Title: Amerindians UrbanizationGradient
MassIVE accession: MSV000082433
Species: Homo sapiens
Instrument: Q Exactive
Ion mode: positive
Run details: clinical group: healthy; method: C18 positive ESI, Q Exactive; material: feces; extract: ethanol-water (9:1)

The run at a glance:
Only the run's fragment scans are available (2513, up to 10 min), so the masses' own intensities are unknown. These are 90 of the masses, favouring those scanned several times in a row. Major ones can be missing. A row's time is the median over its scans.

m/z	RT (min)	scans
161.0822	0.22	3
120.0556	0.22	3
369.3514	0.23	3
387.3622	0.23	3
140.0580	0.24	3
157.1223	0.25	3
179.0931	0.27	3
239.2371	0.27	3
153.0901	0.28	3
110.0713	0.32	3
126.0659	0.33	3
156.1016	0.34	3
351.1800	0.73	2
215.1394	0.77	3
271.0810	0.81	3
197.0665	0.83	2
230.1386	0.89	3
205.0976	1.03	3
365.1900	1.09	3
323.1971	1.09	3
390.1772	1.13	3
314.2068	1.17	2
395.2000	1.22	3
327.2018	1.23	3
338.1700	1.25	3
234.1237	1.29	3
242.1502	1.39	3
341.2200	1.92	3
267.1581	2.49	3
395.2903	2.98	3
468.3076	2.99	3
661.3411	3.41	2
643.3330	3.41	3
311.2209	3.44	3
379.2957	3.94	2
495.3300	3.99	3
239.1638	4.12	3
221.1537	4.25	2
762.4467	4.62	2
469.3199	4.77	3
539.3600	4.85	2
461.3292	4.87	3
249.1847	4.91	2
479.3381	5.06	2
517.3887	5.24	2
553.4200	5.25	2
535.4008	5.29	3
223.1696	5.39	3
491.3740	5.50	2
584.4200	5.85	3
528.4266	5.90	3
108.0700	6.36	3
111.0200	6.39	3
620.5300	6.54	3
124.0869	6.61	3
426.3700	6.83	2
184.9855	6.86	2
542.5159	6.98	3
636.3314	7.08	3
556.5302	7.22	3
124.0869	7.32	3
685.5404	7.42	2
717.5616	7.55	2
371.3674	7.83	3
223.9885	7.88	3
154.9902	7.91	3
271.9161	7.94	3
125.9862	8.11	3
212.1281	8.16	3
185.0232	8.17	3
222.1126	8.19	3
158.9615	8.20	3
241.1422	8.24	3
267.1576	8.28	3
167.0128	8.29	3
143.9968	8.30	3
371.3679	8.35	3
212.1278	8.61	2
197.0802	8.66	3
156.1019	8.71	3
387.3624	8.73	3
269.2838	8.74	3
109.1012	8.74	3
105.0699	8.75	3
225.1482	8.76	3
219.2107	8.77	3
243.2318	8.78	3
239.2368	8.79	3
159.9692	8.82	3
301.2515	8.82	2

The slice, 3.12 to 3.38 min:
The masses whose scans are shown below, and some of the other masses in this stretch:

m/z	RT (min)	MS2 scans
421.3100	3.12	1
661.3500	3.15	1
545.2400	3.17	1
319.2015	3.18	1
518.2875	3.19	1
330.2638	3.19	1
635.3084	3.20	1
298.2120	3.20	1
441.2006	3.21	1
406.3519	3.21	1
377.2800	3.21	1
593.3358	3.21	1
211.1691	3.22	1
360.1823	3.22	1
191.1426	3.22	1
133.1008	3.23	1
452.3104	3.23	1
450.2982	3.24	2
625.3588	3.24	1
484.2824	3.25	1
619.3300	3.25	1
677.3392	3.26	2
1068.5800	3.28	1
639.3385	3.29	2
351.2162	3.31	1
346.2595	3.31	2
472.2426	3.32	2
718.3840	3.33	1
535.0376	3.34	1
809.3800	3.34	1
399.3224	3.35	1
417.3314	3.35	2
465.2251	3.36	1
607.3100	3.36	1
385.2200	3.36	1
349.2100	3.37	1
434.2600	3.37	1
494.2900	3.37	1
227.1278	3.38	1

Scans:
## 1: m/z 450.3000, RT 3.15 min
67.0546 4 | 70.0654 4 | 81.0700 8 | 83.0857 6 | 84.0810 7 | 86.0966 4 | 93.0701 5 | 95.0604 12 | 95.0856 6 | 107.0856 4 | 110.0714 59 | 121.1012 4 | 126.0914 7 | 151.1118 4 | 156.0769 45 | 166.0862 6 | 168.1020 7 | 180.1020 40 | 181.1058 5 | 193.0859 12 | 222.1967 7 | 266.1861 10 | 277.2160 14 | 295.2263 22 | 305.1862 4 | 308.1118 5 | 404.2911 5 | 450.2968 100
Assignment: Low-mass fragments fit 107.0856 C8H11+, 95.0856 C7H11+, 95.0604 C5H7N2+, 93.0701 C7H9+, 86.0966 C5H12N+, 84.0810 C5H10N+, 83.0857 C6H11+, 81.0700 C6H9+, 70.0654 C4H8N+, 67.0546 C5H7+. No confident formula. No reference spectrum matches.

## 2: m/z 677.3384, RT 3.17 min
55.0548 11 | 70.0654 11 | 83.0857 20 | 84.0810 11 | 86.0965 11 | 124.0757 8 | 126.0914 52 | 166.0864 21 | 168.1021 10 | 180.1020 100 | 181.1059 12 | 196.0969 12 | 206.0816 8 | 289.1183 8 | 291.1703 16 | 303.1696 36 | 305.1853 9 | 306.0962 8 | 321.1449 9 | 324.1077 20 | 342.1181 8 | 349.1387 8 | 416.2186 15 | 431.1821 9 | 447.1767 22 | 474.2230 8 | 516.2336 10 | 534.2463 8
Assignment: Low-mass fragments fit 86.0965 C5H12N+, 84.0810 C5H10N+, 83.0857 C6H11+, 70.0654 C4H8N+, 55.0548 C4H7+. No confident formula. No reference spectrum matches.

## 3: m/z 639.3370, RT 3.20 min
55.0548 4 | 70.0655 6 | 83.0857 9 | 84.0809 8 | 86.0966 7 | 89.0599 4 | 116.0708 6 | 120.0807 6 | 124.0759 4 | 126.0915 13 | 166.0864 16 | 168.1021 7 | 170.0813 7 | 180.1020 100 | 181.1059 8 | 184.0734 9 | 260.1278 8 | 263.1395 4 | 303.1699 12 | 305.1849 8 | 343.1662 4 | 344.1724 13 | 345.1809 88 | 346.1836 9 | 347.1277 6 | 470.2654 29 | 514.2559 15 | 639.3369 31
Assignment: C34H47N4O8+; most likely C34H46N4O8 as [M+H]+. No structure assigned. A better scan would help confirm this.
Peaks:
55.0548: C4H7+
70.0655: C4H8N+
83.0857: C6H11+
84.0809: C5H10N+
86.0966: C5H12N+
116.0708: C5H10NO2+
120.0807: C8H10N+
124.0759: C7H10NO+
126.0915: C7H12NO+
166.0864: C9H12NO2+
168.1021: C9H14NO2+
170.0813: C8H12NO3+
180.1020: C10H14NO2+
260.1278: C15H18NO3+
263.1395: C14H19N2O3+
303.1699: C17H23N2O3+
305.1849: C17H25N2O3+
343.1662: C19H23N2O4+
344.1724: C16H26NO7+
345.1809: C19H25N2O4+
470.2654: C26H36N3O5+
639.3369: C34H47N4O8+ (precursor)

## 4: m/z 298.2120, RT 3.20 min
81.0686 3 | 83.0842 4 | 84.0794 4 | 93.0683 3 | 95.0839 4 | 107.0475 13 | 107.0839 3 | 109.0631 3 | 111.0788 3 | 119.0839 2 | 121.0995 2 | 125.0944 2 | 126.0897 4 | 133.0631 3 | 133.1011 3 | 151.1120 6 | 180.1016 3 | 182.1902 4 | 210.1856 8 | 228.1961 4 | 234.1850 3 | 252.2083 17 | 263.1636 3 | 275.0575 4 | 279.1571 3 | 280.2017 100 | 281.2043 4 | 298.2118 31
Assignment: C15H28N3O3+; most likely C15H27N3O3 as [M+H]+. No structure assigned.
Peaks:
107.0475: C5H5N3+•
151.1120: C10H15O+
182.1902: C12H24N+
210.1856: C13H24NO+
252.2083: C14H26N3O+
280.2017: C15H26N3O2+
298.2118: C15H28N3O3+ (precursor)

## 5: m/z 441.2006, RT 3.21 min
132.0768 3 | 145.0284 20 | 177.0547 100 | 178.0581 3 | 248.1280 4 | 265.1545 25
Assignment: C24H28N2O6, seen as [M+H]+. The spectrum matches Diferuloyl putrescine, c1(C=CC(=O)NCCCCNC(=O)C=Cc2ccc(O)c(OC)c2)ccc(O)c(OC)c1 (MSI level 2). Class: Benzenoids > Phenols.
Peaks:
145.0284: C9H5O2+
177.0547: C10H9O3+ feruloyl acylium
248.1280: C14H18NO3+ (*CCCCNC(=O)C=Cc1ccc(O)c(OC)c1)
265.1545: C14H21N2O3+ (*NCCCCNC(=O)C=Cc1ccc(O)c(OC)c1)

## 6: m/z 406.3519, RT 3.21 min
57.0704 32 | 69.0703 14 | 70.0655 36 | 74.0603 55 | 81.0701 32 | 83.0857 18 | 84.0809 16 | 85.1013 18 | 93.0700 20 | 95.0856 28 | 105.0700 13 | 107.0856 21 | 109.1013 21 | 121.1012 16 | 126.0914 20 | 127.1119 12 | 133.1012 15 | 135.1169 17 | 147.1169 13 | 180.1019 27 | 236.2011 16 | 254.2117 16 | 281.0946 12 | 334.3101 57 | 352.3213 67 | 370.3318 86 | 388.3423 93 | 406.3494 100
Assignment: C22H48NO5+; most likely C22H47NO5 as [M+H]+. No structure assigned.
Structure candidates for C22H47NO5 [M+H]+, most likely first:
49% 2-amino-12,16-dimethylicosane-3,5,10,14,15-pentol, CCCCC(C)C(O)C(O)CC(C)CC(O)CCCCC(O)CC(O)C(C)N
6% 2-amino-12,16-dimethylicosane-3,4,10,14,15-pentol, CCCCC(C)C(O)C(O)CC(C)CC(O)CCCCCC(O)C(O)C(C)N
3% 1-amino-12,16-dimethylicosane-3,5,10,14,15-pentol, CCCCC(C)C(O)C(O)CC(C)CC(O)CCCCC(O)CC(O)CCN
42% something else
Peaks:
57.0704: C4H9+
69.0703: C5H9+
70.0655: C4H8N+
74.0603: C3H8NO+
81.0701: C6H9+
83.0857: C6H11+
84.0809: C5H10N+
85.1013: C6H13+
93.0700: C7H9+
95.0856: C7H11+
105.0700: C8H9+
107.0856: C8H11+
109.1013: C8H13+
126.0914: C7H12NO+
127.1119: C8H15O+
135.1169: C10H15+
147.1169: C11H15+
334.3101: C22H40NO+
352.3213: C22H42NO2+
370.3318: C22H44NO3+
388.3423: C22H46NO4+
406.3494: C22H48NO5+ (precursor)

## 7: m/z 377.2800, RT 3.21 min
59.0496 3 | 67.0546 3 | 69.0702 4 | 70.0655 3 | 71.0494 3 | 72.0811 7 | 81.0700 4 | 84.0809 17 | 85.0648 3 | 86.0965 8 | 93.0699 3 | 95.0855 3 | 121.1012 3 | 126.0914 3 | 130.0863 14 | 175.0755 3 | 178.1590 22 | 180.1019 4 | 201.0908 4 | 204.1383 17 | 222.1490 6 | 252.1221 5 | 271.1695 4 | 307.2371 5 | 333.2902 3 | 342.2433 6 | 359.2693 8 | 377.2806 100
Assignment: Tentative composition C22H37N2O3+.
Peaks:
59.0496: C3H7O+
67.0546: C5H7+
69.0702: C5H9+
70.0655: C4H8N+
71.0494: C4H7O+
72.0811: C4H10N+
81.0700: C6H9+
84.0809: C5H10N+
85.0648: C5H9O+
86.0965: C5H12N+
93.0699: C7H9+
95.0855: C7H11+
126.0914: C7H12NO+
130.0863: C6H12NO2+
175.0755: C11H11O2+
178.1590: C12H20N+
180.1019: C10H14NO2+
201.0908: C13H13O2+
204.1383: C13H18NO+
222.1490: C13H20NO2+
307.2371: C18H31N2O2+
333.2902: C21H37N2O+
342.2433: C22H32NO2+
359.2693: C22H35N2O2+
377.2806: C22H37N2O3+ (precursor)

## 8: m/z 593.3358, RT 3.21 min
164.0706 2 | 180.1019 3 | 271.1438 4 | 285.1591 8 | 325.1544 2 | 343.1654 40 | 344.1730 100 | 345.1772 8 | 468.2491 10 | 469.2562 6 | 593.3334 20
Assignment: C33H45N4O6+; most likely C33H44N4O6 as [M+H]+. No structure assigned. Class: Tetrapyrroles and derivatives.
Structure candidates for C33H44N4O6 [M+H]+, most likely first:
16% CCC1=C(C)C(Cc2[nH]c(C=C3N=C(CC4NC(=O)C(C)C4CC)C(C)=C3CCC(=O)O)c(CCC(=O)O)c2C)NC1=O (in silico)
84% something else
Peaks:
271.1438: C16H19N2O2+
285.1591: C17H21N2O2+
343.1654: C19H23N2O4+
344.1730: C19H24N2O4+•
468.2491: C26H34N3O5+
469.2562: C28H37O6+
593.3334: C33H45N4O6+ (precursor)

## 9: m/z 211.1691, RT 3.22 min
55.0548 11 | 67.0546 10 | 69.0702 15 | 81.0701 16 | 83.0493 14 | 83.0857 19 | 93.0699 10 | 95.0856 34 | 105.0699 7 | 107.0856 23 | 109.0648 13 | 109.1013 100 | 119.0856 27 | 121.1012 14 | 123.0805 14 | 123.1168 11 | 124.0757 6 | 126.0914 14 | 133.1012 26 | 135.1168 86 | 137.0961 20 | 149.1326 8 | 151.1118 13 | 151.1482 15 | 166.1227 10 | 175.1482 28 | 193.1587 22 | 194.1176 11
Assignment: C13H23O2+; most likely C13H22O2 as [M+H]+. No structure assigned.
Peaks:
55.0548: C4H7+
67.0546: C5H7+
69.0702: C5H9+
81.0701: C6H9+
83.0493: C5H7O+
83.0857: C6H11+
93.0699: C7H9+
95.0856: C7H11+
105.0699: C8H9+
107.0856: C8H11+
109.0648: C7H9O+
109.1013: C8H13+
123.0805: C8H11O+
123.1168: C9H15+
135.1168: C10H15+
137.0961: C9H13O+
149.1326: C11H17+
151.1118: C10H15O+
151.1482: C11H19+
175.1482: C13H19+
193.1587: C13H21O+

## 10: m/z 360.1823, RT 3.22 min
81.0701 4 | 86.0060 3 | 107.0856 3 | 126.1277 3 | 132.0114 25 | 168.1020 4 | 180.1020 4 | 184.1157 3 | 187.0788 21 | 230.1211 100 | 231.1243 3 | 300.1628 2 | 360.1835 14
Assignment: Tentative composition C17H30NO5S+.
Peaks:
132.0114: C4H6NO2S+
168.1020: C9H14NO2+
180.1020: C10H14NO2+
187.0788: C9H15O2S+
230.1211: C11H20NO2S+
360.1835: C17H30NO5S+ (precursor)

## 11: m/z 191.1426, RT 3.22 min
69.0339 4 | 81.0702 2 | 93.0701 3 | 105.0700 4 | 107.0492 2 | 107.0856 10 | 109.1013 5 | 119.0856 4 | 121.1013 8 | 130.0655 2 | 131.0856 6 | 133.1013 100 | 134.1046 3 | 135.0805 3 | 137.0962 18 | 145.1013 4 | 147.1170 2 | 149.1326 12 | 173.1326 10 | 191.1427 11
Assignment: The ion is C13H19O+.
Structure candidates, most likely first:
5% CC1=CC(=O)CC(C)(C)C1C=CC(C)O as [M+H-H2O]+
5% 4-(2,6,6-Trimethylcyclohexa-1,3-dienyl)but-3-en-2-one, CC(=O)C=CC1=C(C)C=CCC1(C)C as [M+H]+
4% CC(=O)C=CC1C(C)=CCC(O)C1(C)C as [M+H-H2O]+
3% Megastigmatrienone, C=CC=CC1C(C)=CC(=O)CC1(C)C as [M+H]+
83% something else
Peaks:
69.0339: C4H5O+
107.0856: C8H11+
109.1013: C8H13+
131.0856: C10H11+
137.0962: C9H13O+
145.1013: C11H13+
149.1326: C11H17+
173.1326: C13H17+
191.1427: C13H19O+ (precursor)

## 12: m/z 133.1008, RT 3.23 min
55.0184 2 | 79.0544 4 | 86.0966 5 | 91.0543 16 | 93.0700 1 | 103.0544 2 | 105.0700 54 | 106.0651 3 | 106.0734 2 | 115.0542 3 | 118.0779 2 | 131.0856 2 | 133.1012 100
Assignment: The ion is C10H13+.
Peaks:
79.0544: C6H7+
91.0543: C7H7+
105.0700: C8H9+

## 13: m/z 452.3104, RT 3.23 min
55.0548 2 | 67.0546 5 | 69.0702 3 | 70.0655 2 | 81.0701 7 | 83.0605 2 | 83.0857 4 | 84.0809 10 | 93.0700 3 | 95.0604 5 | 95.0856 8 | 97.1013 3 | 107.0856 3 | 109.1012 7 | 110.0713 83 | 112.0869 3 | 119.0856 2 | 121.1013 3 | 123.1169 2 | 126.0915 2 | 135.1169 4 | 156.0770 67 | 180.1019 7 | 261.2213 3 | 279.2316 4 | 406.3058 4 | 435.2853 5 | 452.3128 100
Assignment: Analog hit: His-CA | CC(CCC(=O)NC(Cc1c[nH]cn1)C(=O)O)C1CCC2C3C(O)CC4CC(O)CCC4(C)C3CC(O)C12C | [M+H-H2O]+ | delta -76.0313 | -C6H4. (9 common, 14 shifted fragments) Ion formula C24H42N3O5+. Treat the relationship as a lead only.
Peaks:
55.0548: C4H7+
67.0546: C5H7+
69.0702: C5H9+
81.0701: C6H9+
83.0605: C4H7N2+
83.0857: C6H11+
93.0700: C7H9+
95.0604: C5H7N2+
95.0856: C7H11+
107.0856: C8H11+
109.1012: C8H13+
110.0713: C5H8N3+
112.0869: C5H10N3+
119.0856: C9H11+
123.1169: C9H15+
135.1169: C10H15+
156.0770: C6H10N3O2+
261.2213: C18H29O+
452.3128: C24H42N3O5+ (precursor)

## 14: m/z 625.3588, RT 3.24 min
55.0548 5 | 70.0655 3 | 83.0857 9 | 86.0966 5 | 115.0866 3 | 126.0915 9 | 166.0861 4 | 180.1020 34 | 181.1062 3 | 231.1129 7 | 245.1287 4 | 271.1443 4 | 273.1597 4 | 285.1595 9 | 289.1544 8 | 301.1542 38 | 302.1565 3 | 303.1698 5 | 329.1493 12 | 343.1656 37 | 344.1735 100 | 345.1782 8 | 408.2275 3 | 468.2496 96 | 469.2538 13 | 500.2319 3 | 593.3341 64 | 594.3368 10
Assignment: C34H49N4O7+; most likely C34H48N4O7 as [M+H]+. No structure assigned. Class: Tetrapyrroles and derivatives.
Peaks:
55.0548: C4H7+
83.0857: C6H11+
86.0966: C5H12N+
126.0915: C7H12NO+
180.1020: C10H14NO2+
231.1129: C13H15N2O2+
285.1595: C17H21N2O2+
289.1544: C16H21N2O3+
301.1542: C17H21N2O3+
303.1698: C17H23N2O3+
329.1493: C18H21N2O4+
343.1656: C19H23N2O4+
344.1735: C19H24N2O4+•
468.2496: C26H34N3O5+
593.3341: C33H45N4O6+

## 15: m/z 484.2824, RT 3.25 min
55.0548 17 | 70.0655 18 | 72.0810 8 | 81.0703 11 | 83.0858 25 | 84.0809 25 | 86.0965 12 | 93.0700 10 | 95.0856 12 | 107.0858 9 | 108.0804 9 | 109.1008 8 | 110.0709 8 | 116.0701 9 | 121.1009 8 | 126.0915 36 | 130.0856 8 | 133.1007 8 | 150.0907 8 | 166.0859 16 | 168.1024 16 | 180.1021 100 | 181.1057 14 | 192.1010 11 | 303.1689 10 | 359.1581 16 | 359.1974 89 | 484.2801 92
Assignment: Formula candidates: C25H43NO6P+, score 0.53. Top candidate: [M+H]+ of C25H42NO6P. Assuming C25H43NO6P+: assigned ions: 359.1974 C18H32O5P+, 192.1010 C11H14NO2+, 180.1021 C10H14NO2+, 168.1024 C9H14NO2+, 166.0859 C9H12NO2+, 150.0907 C9H12NO+, 130.0856 C6H12NO2+, 126.0915 C7H12NO+, 116.0701 C5H10NO2+, 109.1008 C8H13+, 108.0804 C7H10N+, 107.0858 C8H11+, 95.0856 C7H11+, 93.0700 C7H9+, 86.0965 C5H12N+, 84.0809 C5H10N+, 83.0858 C6H11+, 81.0703 C6H9+, 72.0810 C4H10N+, 70.0655 C4H8N+, 55.0548 C4H7+. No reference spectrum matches.

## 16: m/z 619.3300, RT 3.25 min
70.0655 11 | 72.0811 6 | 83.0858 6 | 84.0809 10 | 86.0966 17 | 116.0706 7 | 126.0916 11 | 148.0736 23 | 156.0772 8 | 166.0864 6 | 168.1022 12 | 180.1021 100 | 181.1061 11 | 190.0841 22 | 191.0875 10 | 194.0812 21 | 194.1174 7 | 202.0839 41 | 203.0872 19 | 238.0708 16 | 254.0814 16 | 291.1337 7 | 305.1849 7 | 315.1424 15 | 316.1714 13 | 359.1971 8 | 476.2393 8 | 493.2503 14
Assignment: Low-mass fragments fit 116.0706 C5H10NO2+, 86.0966 C5H12N+, 84.0809 C5H10N+, 83.0858 C6H11+, 72.0811 C4H10N+, 70.0655 C4H8N+. No confident formula. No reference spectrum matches.

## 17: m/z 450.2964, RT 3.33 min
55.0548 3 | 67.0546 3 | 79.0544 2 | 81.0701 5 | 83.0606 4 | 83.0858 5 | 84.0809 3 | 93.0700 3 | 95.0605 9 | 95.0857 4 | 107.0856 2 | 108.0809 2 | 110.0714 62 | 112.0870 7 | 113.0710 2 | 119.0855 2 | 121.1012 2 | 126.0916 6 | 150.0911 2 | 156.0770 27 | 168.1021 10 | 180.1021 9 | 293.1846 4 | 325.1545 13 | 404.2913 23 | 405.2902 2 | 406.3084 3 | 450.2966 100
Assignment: The ion is C24H40N3O5+. Class: Carboxylic acids and derivatives. A better scan would help confirm this.
Peaks:
55.0548: C4H7+
67.0546: C5H7+
81.0701: C6H9+
83.0606: C4H7N2+
83.0858: C6H11+
84.0809: C5H10N+
93.0700: C7H9+
95.0605: C5H7N2+
95.0857: C7H11+
110.0714: C5H8N3+
112.0870: C5H10N3+
126.0916: C7H12NO+
156.0770: C6H10N3O2+
168.1021: C9H14NO2+
180.1021: C10H14NO2+
293.1846: C16H25N2O3+
404.2913: C23H38N3O3+
406.3084: C23H40N3O3+
450.2966: C24H40N3O5+ (precursor)

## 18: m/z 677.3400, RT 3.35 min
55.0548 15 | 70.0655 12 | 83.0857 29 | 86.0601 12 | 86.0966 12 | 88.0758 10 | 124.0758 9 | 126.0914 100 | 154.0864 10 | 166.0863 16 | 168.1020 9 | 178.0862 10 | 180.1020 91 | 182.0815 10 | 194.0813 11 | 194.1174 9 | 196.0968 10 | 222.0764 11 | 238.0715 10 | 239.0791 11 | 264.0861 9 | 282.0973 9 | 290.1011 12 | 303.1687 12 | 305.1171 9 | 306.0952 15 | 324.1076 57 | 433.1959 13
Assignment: Low-mass fragments fit 88.0758 C4H10NO+, 86.0966 C5H12N+, 86.0601 C4H8NO+, 83.0857 C6H11+, 70.0655 C4H8N+, 55.0548 C4H7+. No confident formula. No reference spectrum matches.

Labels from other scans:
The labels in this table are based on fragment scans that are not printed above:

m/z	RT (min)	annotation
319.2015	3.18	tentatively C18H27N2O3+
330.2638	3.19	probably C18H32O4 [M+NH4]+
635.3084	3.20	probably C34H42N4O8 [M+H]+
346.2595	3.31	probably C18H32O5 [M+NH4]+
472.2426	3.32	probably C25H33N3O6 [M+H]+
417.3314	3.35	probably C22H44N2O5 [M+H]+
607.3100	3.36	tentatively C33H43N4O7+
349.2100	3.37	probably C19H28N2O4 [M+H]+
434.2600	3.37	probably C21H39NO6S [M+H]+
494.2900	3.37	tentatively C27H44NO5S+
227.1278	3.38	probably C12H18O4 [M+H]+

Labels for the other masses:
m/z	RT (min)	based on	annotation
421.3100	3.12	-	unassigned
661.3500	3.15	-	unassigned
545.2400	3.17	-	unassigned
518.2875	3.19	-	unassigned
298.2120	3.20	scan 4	probably C15H27N3O3 [M+H]+
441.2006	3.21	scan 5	putatively Diferuloyl putrescine, C24H28N2O6 [M+H]+
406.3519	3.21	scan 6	probably C22H47NO5 [M+H]+
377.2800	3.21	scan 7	tentatively C22H37N2O3+
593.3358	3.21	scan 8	probably C33H44N4O6 [M+H]+
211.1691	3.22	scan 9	probably C13H22O2 [M+H]+
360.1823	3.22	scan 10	tentatively C17H30NO5S+
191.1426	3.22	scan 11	C13H19O+
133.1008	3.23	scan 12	C10H13+
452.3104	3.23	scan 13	C24H42N3O5+
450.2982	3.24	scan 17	probably C24H40N3O5+
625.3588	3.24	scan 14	probably C34H48N4O7 [M+H]+
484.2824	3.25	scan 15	unassigned
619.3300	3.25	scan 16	unassigned
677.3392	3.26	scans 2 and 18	unassigned
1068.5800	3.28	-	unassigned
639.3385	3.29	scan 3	probably C34H46N4O8 [M+H]+
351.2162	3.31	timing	probably [M+Na]+ of the molecule that gives 346.2595 (C18H32O5)
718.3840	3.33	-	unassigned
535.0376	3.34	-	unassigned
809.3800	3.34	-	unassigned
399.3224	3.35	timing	probably [M+H-H2O]+ of the molecule that gives 417.3314 (C22H44N2O5)
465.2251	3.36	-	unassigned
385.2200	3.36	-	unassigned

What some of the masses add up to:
- At 3.31 min, 2 masses probably come from one molecule, C18H32O5: 346.2595 [M+NH4]+ and 351.2162 [M+Na]+.
- At 3.35 min, 2 masses probably come from one molecule, C22H44N2O5: 417.3314 [M+H]+ and 399.3224 [M+H-H2O]+.